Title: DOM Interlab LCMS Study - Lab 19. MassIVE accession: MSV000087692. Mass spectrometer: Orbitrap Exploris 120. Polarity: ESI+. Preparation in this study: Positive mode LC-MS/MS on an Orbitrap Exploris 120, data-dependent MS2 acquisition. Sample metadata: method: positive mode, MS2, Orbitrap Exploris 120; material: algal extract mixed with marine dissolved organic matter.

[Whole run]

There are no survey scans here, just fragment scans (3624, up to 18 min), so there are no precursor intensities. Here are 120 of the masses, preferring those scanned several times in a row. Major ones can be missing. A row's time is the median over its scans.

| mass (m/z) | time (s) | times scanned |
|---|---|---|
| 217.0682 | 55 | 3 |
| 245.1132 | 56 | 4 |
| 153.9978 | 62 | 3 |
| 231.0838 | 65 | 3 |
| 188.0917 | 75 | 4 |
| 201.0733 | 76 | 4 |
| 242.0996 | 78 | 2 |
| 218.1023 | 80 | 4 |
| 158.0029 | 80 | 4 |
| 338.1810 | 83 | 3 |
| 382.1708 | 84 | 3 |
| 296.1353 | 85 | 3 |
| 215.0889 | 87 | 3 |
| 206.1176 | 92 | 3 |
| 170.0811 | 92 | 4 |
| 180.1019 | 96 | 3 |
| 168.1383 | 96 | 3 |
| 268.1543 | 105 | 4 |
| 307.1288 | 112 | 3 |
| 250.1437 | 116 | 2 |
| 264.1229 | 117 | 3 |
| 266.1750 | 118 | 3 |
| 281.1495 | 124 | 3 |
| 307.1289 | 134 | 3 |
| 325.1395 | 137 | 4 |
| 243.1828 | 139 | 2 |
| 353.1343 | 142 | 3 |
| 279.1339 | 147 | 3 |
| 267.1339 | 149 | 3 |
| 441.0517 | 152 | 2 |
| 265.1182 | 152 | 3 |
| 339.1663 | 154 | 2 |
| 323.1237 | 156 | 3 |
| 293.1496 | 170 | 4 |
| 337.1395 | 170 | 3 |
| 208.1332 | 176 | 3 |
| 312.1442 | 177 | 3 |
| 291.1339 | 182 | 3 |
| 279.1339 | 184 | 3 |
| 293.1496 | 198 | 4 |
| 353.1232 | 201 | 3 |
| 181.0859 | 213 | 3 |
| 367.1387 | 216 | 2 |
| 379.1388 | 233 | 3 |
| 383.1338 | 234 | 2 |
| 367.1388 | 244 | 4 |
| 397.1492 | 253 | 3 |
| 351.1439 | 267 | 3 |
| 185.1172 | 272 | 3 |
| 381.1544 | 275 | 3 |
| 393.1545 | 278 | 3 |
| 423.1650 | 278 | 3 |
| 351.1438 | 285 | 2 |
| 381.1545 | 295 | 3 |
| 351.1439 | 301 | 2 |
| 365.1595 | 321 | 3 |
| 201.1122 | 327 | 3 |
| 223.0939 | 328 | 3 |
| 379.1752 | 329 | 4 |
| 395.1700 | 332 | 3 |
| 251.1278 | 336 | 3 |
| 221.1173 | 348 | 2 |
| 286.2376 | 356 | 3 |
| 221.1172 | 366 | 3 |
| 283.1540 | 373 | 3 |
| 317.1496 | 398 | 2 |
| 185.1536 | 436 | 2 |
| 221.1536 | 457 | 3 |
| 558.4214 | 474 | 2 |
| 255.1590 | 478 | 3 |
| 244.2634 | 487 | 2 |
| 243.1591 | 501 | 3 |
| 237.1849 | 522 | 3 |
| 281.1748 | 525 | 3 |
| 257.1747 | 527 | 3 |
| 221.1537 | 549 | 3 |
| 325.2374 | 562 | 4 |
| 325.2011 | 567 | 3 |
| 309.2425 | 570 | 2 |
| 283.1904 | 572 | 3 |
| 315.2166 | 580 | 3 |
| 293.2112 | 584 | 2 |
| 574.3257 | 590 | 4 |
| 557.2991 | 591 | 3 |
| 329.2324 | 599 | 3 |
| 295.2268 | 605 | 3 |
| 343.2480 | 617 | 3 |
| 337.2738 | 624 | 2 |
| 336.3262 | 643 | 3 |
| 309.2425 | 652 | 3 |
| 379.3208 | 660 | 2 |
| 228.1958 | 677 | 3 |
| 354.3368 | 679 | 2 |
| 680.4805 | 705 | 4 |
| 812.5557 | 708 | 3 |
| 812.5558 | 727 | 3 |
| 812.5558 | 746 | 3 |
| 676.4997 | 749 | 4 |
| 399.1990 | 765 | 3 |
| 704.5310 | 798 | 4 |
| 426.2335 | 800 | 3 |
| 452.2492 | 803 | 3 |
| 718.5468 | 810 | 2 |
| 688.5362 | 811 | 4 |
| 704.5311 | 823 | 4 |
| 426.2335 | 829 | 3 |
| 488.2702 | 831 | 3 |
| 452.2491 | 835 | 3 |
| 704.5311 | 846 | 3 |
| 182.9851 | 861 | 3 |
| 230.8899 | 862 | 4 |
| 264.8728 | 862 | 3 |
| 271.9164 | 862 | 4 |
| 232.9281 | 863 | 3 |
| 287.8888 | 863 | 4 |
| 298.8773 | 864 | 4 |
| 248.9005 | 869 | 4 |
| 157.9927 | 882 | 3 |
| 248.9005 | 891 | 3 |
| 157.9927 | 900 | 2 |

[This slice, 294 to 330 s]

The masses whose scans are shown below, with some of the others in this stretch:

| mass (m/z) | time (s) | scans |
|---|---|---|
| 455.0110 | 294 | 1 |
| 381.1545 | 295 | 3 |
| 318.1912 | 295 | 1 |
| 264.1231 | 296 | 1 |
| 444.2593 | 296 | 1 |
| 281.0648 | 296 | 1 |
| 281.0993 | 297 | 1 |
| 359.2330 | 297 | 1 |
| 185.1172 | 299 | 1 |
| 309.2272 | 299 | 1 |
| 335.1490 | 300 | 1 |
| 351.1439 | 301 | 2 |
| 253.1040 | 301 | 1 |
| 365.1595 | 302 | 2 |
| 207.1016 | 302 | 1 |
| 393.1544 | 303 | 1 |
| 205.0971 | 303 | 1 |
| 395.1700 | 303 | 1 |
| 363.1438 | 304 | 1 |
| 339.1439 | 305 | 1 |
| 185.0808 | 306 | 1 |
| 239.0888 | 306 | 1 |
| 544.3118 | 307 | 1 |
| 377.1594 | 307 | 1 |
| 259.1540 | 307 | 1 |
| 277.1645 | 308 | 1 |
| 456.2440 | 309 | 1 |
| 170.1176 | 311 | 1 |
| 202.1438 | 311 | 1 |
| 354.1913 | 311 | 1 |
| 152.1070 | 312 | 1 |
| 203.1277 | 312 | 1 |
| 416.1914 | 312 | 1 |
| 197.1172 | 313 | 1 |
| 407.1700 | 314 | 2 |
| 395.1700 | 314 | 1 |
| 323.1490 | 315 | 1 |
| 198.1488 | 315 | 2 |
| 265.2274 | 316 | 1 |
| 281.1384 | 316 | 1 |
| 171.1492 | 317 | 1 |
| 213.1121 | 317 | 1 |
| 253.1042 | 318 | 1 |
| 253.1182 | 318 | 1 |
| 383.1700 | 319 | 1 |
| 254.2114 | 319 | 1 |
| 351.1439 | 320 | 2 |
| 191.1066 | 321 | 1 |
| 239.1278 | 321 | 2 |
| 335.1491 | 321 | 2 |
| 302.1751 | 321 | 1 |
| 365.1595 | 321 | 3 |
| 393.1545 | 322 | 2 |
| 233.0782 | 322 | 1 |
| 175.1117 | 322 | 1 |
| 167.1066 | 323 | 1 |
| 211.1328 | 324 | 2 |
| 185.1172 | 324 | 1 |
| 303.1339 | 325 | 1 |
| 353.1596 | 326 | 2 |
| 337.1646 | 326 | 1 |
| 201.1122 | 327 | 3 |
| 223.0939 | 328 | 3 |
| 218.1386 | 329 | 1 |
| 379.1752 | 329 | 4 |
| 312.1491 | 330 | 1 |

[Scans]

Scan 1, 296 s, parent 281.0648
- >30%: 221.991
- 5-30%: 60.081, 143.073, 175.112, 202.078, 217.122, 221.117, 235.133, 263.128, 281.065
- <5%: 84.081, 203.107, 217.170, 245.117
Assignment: Likely formula C13H18BrN2 ([M]+, ion C13H18BrN2+).
Structure candidates for C13H18BrN2 [M]+, most likely first:
2-(5-bromo-1H-indol-3-yl)ethyl-trimethylazanium, C[N+](C)(C)CCc1c[nH]c2ccc(Br)cc12 (0.16)
C[N+](C)(C)CCc1c[nH]c2cc(Br)ccc12 (in silico) (0.05)
not listed (0.79)
Peaks:
60.081 C3H10N+
84.081 C5H10N+
221.991 C10H9BrN+
281.065 C13H18BrN2+ (precursor)

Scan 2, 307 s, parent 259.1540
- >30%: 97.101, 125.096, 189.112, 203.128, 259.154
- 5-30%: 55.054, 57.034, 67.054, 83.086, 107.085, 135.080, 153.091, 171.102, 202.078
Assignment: Composition C13H23O5+; not identified further.
Peaks:
55.054 C4H7+
57.034 C3H5O+
67.054 C5H7+
83.086 C6H11+
97.101 C7H13+
107.085 C8H11+
125.096 C8H13O+
135.080 C9H11O+
153.091 C9H13O2+
171.102 C9H15O3+
189.112 C9H17O4+
203.128 C10H19O4+
259.154 C13H23O5+ (precursor)

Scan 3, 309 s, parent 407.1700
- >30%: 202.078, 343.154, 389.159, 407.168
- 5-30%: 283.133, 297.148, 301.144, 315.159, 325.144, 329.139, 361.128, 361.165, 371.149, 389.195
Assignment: Likely formula C21H26O8 ([M+H]+, ion C21H27O8+).
Peaks:
283.133 C18H19O3+
297.148 C19H21O3+
301.144 C18H21O4+
315.159 C19H23O4+
325.144 C20H21O4+
329.139 C19H21O5+
343.154 C20H23O5+
361.128 C19H21O7+
361.165 C20H25O6+
371.149 C21H23O6+
389.159 C21H25O7+
407.168 C21H27O8+ (precursor)

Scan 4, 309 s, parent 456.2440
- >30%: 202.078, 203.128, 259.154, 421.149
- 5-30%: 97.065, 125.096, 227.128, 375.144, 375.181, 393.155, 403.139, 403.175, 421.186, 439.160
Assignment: Likely formula C19H34O11 ([M+NH4]+, ion C19H38NO11+). This scan alone may not settle the call.
Peaks:
97.065 C6H9O+
125.096 C8H13O+
203.128 C10H19O4+
227.128 C12H19O4+
259.154 C13H23O5+

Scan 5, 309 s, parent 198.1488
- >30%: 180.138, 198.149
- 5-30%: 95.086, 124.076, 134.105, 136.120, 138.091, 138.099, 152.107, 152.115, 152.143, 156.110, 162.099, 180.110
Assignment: Composition C11H20NO2+; not identified further.
Peaks:
95.086 C7H11+
124.076 C7H10NO+
138.091 C8H12NO+
152.107 C9H14NO+
152.143 C10H18N+
180.138 C11H18NO+
198.149 C11H20NO2+ (precursor)

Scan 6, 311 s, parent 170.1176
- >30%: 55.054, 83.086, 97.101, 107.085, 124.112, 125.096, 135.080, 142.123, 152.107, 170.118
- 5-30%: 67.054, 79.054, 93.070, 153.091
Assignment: Composition C9H16NO2+; not identified further. May be an in-source fragment.
Peaks:
55.054 C4H7+
67.054 C5H7+
79.054 C6H7+
83.086 C6H11+
93.070 C7H9+
97.101 C7H13+
107.085 C8H11+
124.112 C8H14N+
125.096 C8H13O+
135.080 C9H11O+
142.123 C8H16NO+
152.107 C9H14NO+
153.091 C9H13O2+
170.118 C9H16NO2+ (precursor)

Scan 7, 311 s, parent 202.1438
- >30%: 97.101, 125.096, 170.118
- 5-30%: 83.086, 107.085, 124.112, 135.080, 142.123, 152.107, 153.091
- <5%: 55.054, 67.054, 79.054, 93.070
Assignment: Composition C10H20NO3+; not identified further. Class: Fatty Acyls.
Peaks:
55.054 C4H7+
83.086 C6H11+
97.101 C7H13+
107.085 C8H11+
124.112 C8H14N+
125.096 C8H13O+
135.080 C9H11O+
142.123 C8H16NO+
152.107 C9H14NO+
153.091 C9H13O2+
170.118 C9H16NO2+

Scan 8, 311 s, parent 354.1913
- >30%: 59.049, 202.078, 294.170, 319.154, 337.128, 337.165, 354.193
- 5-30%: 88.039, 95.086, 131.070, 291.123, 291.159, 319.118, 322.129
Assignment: Composition C18H28NO6+; not identified further.
Peaks:
59.049 C3H7O+
88.039 C3H6NO2+
95.086 C7H11+
131.070 C6H11O3+
291.123 C16H19O5+
291.159 C17H23O4+
294.170 C16H24NO4+
319.154 C18H23O5+
337.165 C18H25O6+
354.193 C18H28NO6+ (precursor)

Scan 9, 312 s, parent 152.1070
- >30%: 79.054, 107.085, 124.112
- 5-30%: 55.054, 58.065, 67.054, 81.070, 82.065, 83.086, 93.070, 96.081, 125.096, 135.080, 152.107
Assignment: Composition C9H14NO+; not identified further. May be an in-source fragment.
Peaks:
55.054 C4H7+
58.065 C3H8N+
67.054 C5H7+
79.054 C6H7+
81.070 C6H9+
82.065 C5H8N+
83.086 C6H11+
93.070 C7H9+
96.081 C6H10N+
107.085 C8H11+
124.112 C8H14N+
125.096 C8H13O+
135.080 C9H11O+
152.107 C9H14NO+ (precursor)

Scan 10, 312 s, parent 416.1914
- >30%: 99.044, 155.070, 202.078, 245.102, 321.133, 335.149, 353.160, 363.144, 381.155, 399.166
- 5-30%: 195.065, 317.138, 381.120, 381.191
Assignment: Likely formula C19H26O9 ([M+NH4]+, ion C19H30NO9+).
Peaks:
99.044 C5H7O2+
155.070 C8H11O3+
195.065 C10H11O4+
245.102 C11H17O6+
317.138 C18H21O5+
321.133 C17H21O6+
335.149 C18H23O6+
353.160 C18H25O7+
363.144 C19H23O7+
381.155 C19H25O8+
399.166 C19H27O9+

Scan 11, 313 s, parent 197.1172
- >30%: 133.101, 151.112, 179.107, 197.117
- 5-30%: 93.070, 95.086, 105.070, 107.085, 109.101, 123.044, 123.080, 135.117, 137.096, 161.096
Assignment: Composition C11H17O3+; not identified further. Class: Benzofurans.
Peaks:
93.070 C7H9+
95.086 C7H11+
105.070 C8H9+
107.085 C8H11+
109.101 C8H13+
123.044 C7H7O2+
133.101 C10H13+
135.117 C10H15+
151.112 C10H15O+
161.096 C11H13O+
179.107 C11H15O2+
197.117 C11H17O3+ (precursor)

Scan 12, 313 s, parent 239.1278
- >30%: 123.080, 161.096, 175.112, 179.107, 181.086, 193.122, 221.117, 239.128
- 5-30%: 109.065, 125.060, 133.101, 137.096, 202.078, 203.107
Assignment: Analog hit: artemisinin | CC1CCC2C(C)C(=O)OC3OC4(C)CCC1C32OO4 | [M+H-H2O]+ | delta -26.0157 | -C2H2. That gives C13H19O4+. The scaffold is a hypothesis.
Peaks:
109.065 C7H9O+
125.060 C7H9O2+
133.101 C10H13+
161.096 C11H13O+
175.112 C12H15O+
179.107 C11H15O2+
181.086 C10H13O3+
193.122 C12H17O2+
203.107 C13H15O2+
221.117 C13H17O3+
239.128 C13H19O4+ (precursor)

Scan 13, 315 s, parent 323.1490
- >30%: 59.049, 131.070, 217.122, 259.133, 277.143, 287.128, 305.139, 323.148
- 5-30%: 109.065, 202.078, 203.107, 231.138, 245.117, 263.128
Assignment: Likely formula C17H22O6 ([M+H]+, ion C17H23O6+).
Peaks:
59.049 C3H7O+
109.065 C7H9O+
131.070 C6H11O3+
203.107 C13H15O2+
217.122 C14H17O2+
231.138 C15H19O2+
245.117 C15H17O3+
259.133 C16H19O3+
263.128 C15H19O4+
277.143 C16H21O4+
287.128 C17H19O4+
305.139 C17H21O5+
323.148 C17H23O6+ (precursor)

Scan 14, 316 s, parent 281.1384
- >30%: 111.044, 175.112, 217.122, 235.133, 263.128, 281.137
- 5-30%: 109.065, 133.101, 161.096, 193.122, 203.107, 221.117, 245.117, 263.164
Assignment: Likely formula C15H20O5 ([M+H]+, ion C15H21O5+).
Structure candidates for C15H20O5 [M+H]+, most likely first:
C=C1C(=O)OC2C1CCC(C)C1(CCC(=O)O1)C2(C)O (0.14)
not listed (0.86)
Peaks:
109.065 C7H9O+
111.044 C6H7O2+
133.101 C10H13+
161.096 C11H13O+
175.112 C12H15O+
193.122 C12H17O2+
203.107 C13H15O2+
217.122 C14H17O2+
221.117 C13H17O3+
235.133 C14H19O3+
245.117 C15H17O3+
263.128 C15H19O4+
281.137 C15H21O5+ (precursor)

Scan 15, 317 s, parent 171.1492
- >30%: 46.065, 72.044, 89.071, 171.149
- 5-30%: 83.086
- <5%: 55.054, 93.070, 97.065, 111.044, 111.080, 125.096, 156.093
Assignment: 3-Cyclohexyl-1,1-dimethylurea, CN(C)C(=O)NC1CCCCC1; C9H18N2O, [M+H]+. No standard was run. Class: Organic carbonic acids and derivatives.
Structure candidates for C9H18N2O [M+H]+, most likely first:
3-Cyclohexyl-1,1-dimethylurea, CN(C)C(=O)NC1CCCCC1 (0.92)
not listed (0.08)
Peaks:
46.065 C2H8N+
72.044 C3H6NO+
83.086 C6H11+
89.071 C3H9N2O+
171.149 C9H19N2O+ (precursor)

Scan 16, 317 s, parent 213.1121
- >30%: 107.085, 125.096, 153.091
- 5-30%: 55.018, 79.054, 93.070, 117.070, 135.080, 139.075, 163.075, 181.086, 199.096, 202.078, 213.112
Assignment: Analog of Papyracillic acid A (C=C1C(C)C(C)(O)OC12OC(=O)C=C2OC); mass difference -13.9793, +H2 -O. So [M+H]+ of C11H16O4. Treat the relationship as a lead only.
Peaks:
55.018 C3H3O+
79.054 C6H7+
93.070 C7H9+
107.085 C8H11+
125.096 C8H13O+
135.080 C9H11O+
139.075 C8H11O2+
153.091 C9H13O2+
163.075 C10H11O2+
181.086 C10H13O3+
213.112 C11H17O4+ (precursor)

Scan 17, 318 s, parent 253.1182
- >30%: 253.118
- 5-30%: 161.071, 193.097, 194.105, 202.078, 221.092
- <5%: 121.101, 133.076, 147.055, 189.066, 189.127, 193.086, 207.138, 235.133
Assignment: Likely formula C12H16N2O4 ([M+H]+, ion C12H17N2O4+).
Structure candidates for C12H16N2O4 [M+H]+, most likely first:
methyl 3-[5-(3-methoxy-3-oxopropyl)pyrazin-2-yl]propanoate, COC(=O)CCc1cnc(CCC(=O)OC)cn1 (0.11)
not listed (0.89)
Peaks:
133.076 C8H9N2+
147.055 C8H7N2O+
161.071 C9H9N2O+
189.066 C10H9N2O2+
193.086 C11H13O3+
193.097 C10H13N2O2+
194.105 C10H14N2O2+•
221.092 C11H13N2O3+
253.118 C12H17N2O4+ (precursor)

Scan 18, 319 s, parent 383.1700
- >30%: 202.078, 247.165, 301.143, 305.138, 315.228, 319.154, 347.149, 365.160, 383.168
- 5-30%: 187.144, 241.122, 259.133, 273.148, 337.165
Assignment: Likely formula C19H26O8 ([M+H]+, ion C19H27O8+).
Peaks:
241.122 C16H17O2+
259.133 C16H19O3+
273.148 C17H21O3+
301.143 C18H21O4+
305.138 C17H21O5+
319.154 C18H23O5+
337.165 C18H25O6+
347.149 C19H23O6+
365.160 C19H25O7+
383.168 C19H27O8+ (precursor)

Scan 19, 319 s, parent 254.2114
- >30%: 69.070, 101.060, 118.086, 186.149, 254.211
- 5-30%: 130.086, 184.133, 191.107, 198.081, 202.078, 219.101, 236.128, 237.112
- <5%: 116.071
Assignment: Composition C15H28NO2+; not identified further.
Peaks:
69.070 C5H9+
101.060 C5H9O2+
118.086 C5H12NO2+
130.086 C6H12NO2+
184.133 C10H18NO2+
186.149 C10H20NO2+
254.211 C15H28NO2+ (precursor)

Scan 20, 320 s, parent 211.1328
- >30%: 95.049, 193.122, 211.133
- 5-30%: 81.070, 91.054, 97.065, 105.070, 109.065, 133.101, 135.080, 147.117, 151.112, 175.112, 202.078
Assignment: Likely formula C12H18O3 ([M+H]+, ion C12H19O3+).
Peaks:
81.070 C6H9+
91.054 C7H7+
95.049 C6H7O+
97.065 C6H9O+
105.070 C8H9+
109.065 C7H9O+
133.101 C10H13+
135.080 C9H11O+
147.117 C11H15+
151.112 C10H15O+
175.112 C12H15O+
193.122 C12H17O2+
211.133 C12H19O3+ (precursor)

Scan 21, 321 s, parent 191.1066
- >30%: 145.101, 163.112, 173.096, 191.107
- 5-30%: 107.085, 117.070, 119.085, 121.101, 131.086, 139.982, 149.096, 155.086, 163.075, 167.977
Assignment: Composition C12H15O2+; not identified further.
Peaks:
107.085 C8H11+
117.070 C9H9+
119.085 C9H11+
131.086 C10H11+
145.101 C11H13+
149.096 C10H13O+
155.086 C12H11+
163.075 C10H11O2+
163.112 C11H15O+
173.096 C12H13O+
191.107 C12H15O2+ (precursor)

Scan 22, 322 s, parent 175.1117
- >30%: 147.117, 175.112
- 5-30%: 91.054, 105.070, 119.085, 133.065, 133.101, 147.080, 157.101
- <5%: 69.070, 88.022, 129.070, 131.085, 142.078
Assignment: Composition C12H15O+; not identified further.
Peaks:
69.070 C5H9+
91.054 C7H7+
105.070 C8H9+
119.085 C9H11+
129.070 C10H9+
131.085 C10H11+
133.065 C9H9O+
133.101 C10H13+
147.080 C10H11O+
147.117 C11H15+
157.101 C12H13+
175.112 C12H15O+ (precursor)

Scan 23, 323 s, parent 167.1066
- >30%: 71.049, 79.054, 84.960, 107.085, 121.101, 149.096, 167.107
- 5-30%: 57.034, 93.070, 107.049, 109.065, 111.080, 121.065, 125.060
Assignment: Composition C10H15O2+; not identified further.
Peaks:
57.034 C3H5O+
71.049 C4H7O+
79.054 C6H7+
93.070 C7H9+
107.049 C7H7O+
107.085 C8H11+
109.065 C7H9O+
111.080 C7H11O+
121.065 C8H9O+
125.060 C7H9O2+
149.096 C10H13O+
167.107 C10H15O2+ (precursor)

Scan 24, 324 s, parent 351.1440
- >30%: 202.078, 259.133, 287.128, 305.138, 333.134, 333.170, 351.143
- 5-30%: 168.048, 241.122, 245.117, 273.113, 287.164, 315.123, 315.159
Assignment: Likely formula C18H22O7 ([M+H]+, ion C18H23O7+).
Peaks:
241.122 C16H17O2+
245.117 C15H17O3+
259.133 C16H19O3+
273.113 C16H17O4+
287.128 C17H19O4+
305.138 C17H21O5+
315.123 C18H19O5+
333.134 C18H21O6+
351.143 C18H23O7+ (precursor)

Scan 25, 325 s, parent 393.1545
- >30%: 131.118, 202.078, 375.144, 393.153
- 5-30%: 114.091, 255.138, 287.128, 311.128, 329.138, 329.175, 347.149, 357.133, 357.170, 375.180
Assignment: Composition C20H25O8+; not identified further.
Peaks:
255.138 C17H19O2+
287.128 C17H19O4+
311.128 C19H19O4+
329.138 C19H21O5+
347.149 C19H23O6+
357.133 C20H21O6+
375.144 C20H23O7+
393.153 C20H25O8+ (precursor)

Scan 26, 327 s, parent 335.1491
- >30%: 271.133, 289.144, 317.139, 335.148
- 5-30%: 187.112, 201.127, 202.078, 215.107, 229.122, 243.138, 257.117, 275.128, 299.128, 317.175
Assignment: Composition C18H23O6+; not identified further.
Peaks:
187.112 C13H15O+
201.127 C14H17O+
215.107 C14H15O2+
229.122 C15H17O2+
243.138 C16H19O2+
257.117 C16H17O3+
271.133 C17H19O3+
275.128 C16H19O4+
289.144 C17H21O4+
299.128 C18H19O4+
317.139 C18H21O5+
335.148 C18H23O6+ (precursor)

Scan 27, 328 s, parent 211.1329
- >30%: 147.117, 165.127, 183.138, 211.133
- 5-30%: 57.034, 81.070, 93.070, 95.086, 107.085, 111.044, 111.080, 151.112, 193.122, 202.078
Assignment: Composition C12H19O3+; not identified further.
Peaks:
57.034 C3H5O+
81.070 C6H9+
93.070 C7H9+
95.086 C7H11+
107.085 C8H11+
111.044 C6H7O2+
111.080 C7H11O+
147.117 C11H15+
151.112 C10H15O+
165.127 C11H17O+
183.138 C11H19O2+
193.122 C12H17O2+
211.133 C12H19O3+ (precursor)

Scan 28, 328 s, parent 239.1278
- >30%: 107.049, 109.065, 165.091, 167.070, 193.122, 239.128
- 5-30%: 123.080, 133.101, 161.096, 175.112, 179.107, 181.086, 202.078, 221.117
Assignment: Likely formula C13H18O4 ([M+H]+, ion C13H19O4+).
Peaks:
107.049 C7H7O+
109.065 C7H9O+
133.101 C10H13+
161.096 C11H13O+
165.091 C10H13O2+
167.070 C9H11O3+
175.112 C12H15O+
179.107 C11H15O2+
181.086 C10H13O3+
193.122 C12H17O2+
221.117 C13H17O3+
239.128 C13H19O4+ (precursor)

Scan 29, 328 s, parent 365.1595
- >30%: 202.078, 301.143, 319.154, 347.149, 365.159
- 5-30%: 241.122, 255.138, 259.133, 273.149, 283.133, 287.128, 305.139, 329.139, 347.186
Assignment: Appears at about the same time as scan 18, and the two masses fit one molecule, C19H26O8, as [M+H]+ there and [M+H-H2O]+ here. The ion is then C19H25O7+.
Peaks:
241.122 C16H17O2+
255.138 C17H19O2+
259.133 C16H19O3+
273.149 C17H21O3+
283.133 C18H19O3+
287.128 C17H19O4+
301.143 C18H21O4+
305.139 C17H21O5+
319.154 C18H23O5+
329.139 C19H21O5+
347.149 C19H23O6+
365.159 C19H25O7+ (precursor)

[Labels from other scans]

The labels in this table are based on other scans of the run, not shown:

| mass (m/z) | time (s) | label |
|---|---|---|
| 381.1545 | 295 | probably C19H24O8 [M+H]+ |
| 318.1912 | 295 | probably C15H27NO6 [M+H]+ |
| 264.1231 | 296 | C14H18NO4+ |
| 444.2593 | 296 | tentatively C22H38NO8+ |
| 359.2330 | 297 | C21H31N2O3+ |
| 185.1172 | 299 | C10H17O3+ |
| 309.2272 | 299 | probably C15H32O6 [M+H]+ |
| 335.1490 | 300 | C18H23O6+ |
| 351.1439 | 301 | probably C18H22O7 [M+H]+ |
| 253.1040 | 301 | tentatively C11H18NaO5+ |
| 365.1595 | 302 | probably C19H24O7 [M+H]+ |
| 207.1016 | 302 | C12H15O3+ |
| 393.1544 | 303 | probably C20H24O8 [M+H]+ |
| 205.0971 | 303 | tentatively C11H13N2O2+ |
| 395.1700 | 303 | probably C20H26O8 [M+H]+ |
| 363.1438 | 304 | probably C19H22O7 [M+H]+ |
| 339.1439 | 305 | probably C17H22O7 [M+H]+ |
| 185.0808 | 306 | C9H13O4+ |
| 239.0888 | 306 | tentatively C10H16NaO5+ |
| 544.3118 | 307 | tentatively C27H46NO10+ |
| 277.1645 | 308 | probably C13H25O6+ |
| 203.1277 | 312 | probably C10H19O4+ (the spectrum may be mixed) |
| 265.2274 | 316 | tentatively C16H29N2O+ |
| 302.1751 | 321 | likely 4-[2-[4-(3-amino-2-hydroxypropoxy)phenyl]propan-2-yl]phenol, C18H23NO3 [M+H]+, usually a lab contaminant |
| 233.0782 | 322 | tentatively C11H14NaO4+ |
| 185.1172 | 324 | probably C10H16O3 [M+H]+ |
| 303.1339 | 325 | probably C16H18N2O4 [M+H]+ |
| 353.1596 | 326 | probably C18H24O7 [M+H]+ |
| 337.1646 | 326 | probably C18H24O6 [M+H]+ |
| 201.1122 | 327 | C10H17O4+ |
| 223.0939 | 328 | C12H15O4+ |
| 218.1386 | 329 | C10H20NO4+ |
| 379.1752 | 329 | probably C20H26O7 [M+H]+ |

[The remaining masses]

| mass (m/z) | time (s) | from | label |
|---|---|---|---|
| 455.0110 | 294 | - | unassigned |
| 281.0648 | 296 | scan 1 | probably C13H18BrN2 [M]+ |
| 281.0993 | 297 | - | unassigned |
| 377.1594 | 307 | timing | probably [M+H-H2O]+ of the molecule that gives 395.1700 (C20H26O8) |
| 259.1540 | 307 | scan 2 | C13H23O5+ |
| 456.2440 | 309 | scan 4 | probably C19H34O11 [M+NH4]+ |
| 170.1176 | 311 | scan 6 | C9H16NO2+ |
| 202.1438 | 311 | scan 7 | C10H20NO3+ |
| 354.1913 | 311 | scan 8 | C18H28NO6+ |
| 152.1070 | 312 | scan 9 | C9H14NO+ |
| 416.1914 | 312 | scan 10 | probably C19H26O9 [M+NH4]+ |
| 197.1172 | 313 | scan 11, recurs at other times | C11H17O3+ (perhaps background, or a peak's tail) |
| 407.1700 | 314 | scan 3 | probably C21H26O8 [M+H]+ |
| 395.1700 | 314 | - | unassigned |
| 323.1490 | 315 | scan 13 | probably C17H22O6 [M+H]+ |
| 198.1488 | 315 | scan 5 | C11H20NO2+ |
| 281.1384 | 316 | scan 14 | probably C15H20O5 [M+H]+ |
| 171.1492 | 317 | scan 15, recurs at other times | 3-Cyclohexyl-1,1-dimethylurea, C9H18N2O [M+H]+ (perhaps background, or a peak's tail) |
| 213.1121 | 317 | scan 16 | probably C11H16O4 [M+H]+ |
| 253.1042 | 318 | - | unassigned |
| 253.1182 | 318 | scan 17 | probably C12H16N2O4 [M+H]+ |
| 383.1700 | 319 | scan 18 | probably C19H26O8 [M+H]+ |
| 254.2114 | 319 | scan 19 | C15H28NO2+ |
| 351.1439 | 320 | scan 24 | probably C18H22O7 [M+H]+ |
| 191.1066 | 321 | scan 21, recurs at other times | C12H15O2+ (perhaps background, or a peak's tail) |
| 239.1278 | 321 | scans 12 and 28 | probably C13H18O4 [M+H]+ |
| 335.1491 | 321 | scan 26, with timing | probably [M+H-H2O]+ of the molecule that gives 353.1596 (C18H24O7) |
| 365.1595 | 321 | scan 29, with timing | probably [M+H-H2O]+ of the molecule that gives 383.1700 (C19H26O8) |
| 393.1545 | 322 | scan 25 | C20H25O8+ |
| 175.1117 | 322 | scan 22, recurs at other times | C12H15O+ (perhaps background, or a peak's tail) |
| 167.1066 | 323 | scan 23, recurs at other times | C10H15O2+ (perhaps background, or a peak's tail) |
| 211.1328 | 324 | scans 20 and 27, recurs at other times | probably C12H18O3 [M+H]+ (perhaps background, or a peak's tail) |
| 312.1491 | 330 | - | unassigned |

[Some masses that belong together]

- At 303 s, 2 masses probably come from one molecule, C20H26O8: 395.1700 [M+H]+ and 377.1594 [M+H-H2O]+.
- At 319 s, 2 masses probably come from one molecule, C19H26O8: 383.1700 [M+H]+ and 365.1595 [M+H-H2O]+.
- At 326 s, 2 masses probably come from one molecule, C18H24O7: 353.1596 [M+H]+ and 335.1491 [M+H-H2O]+.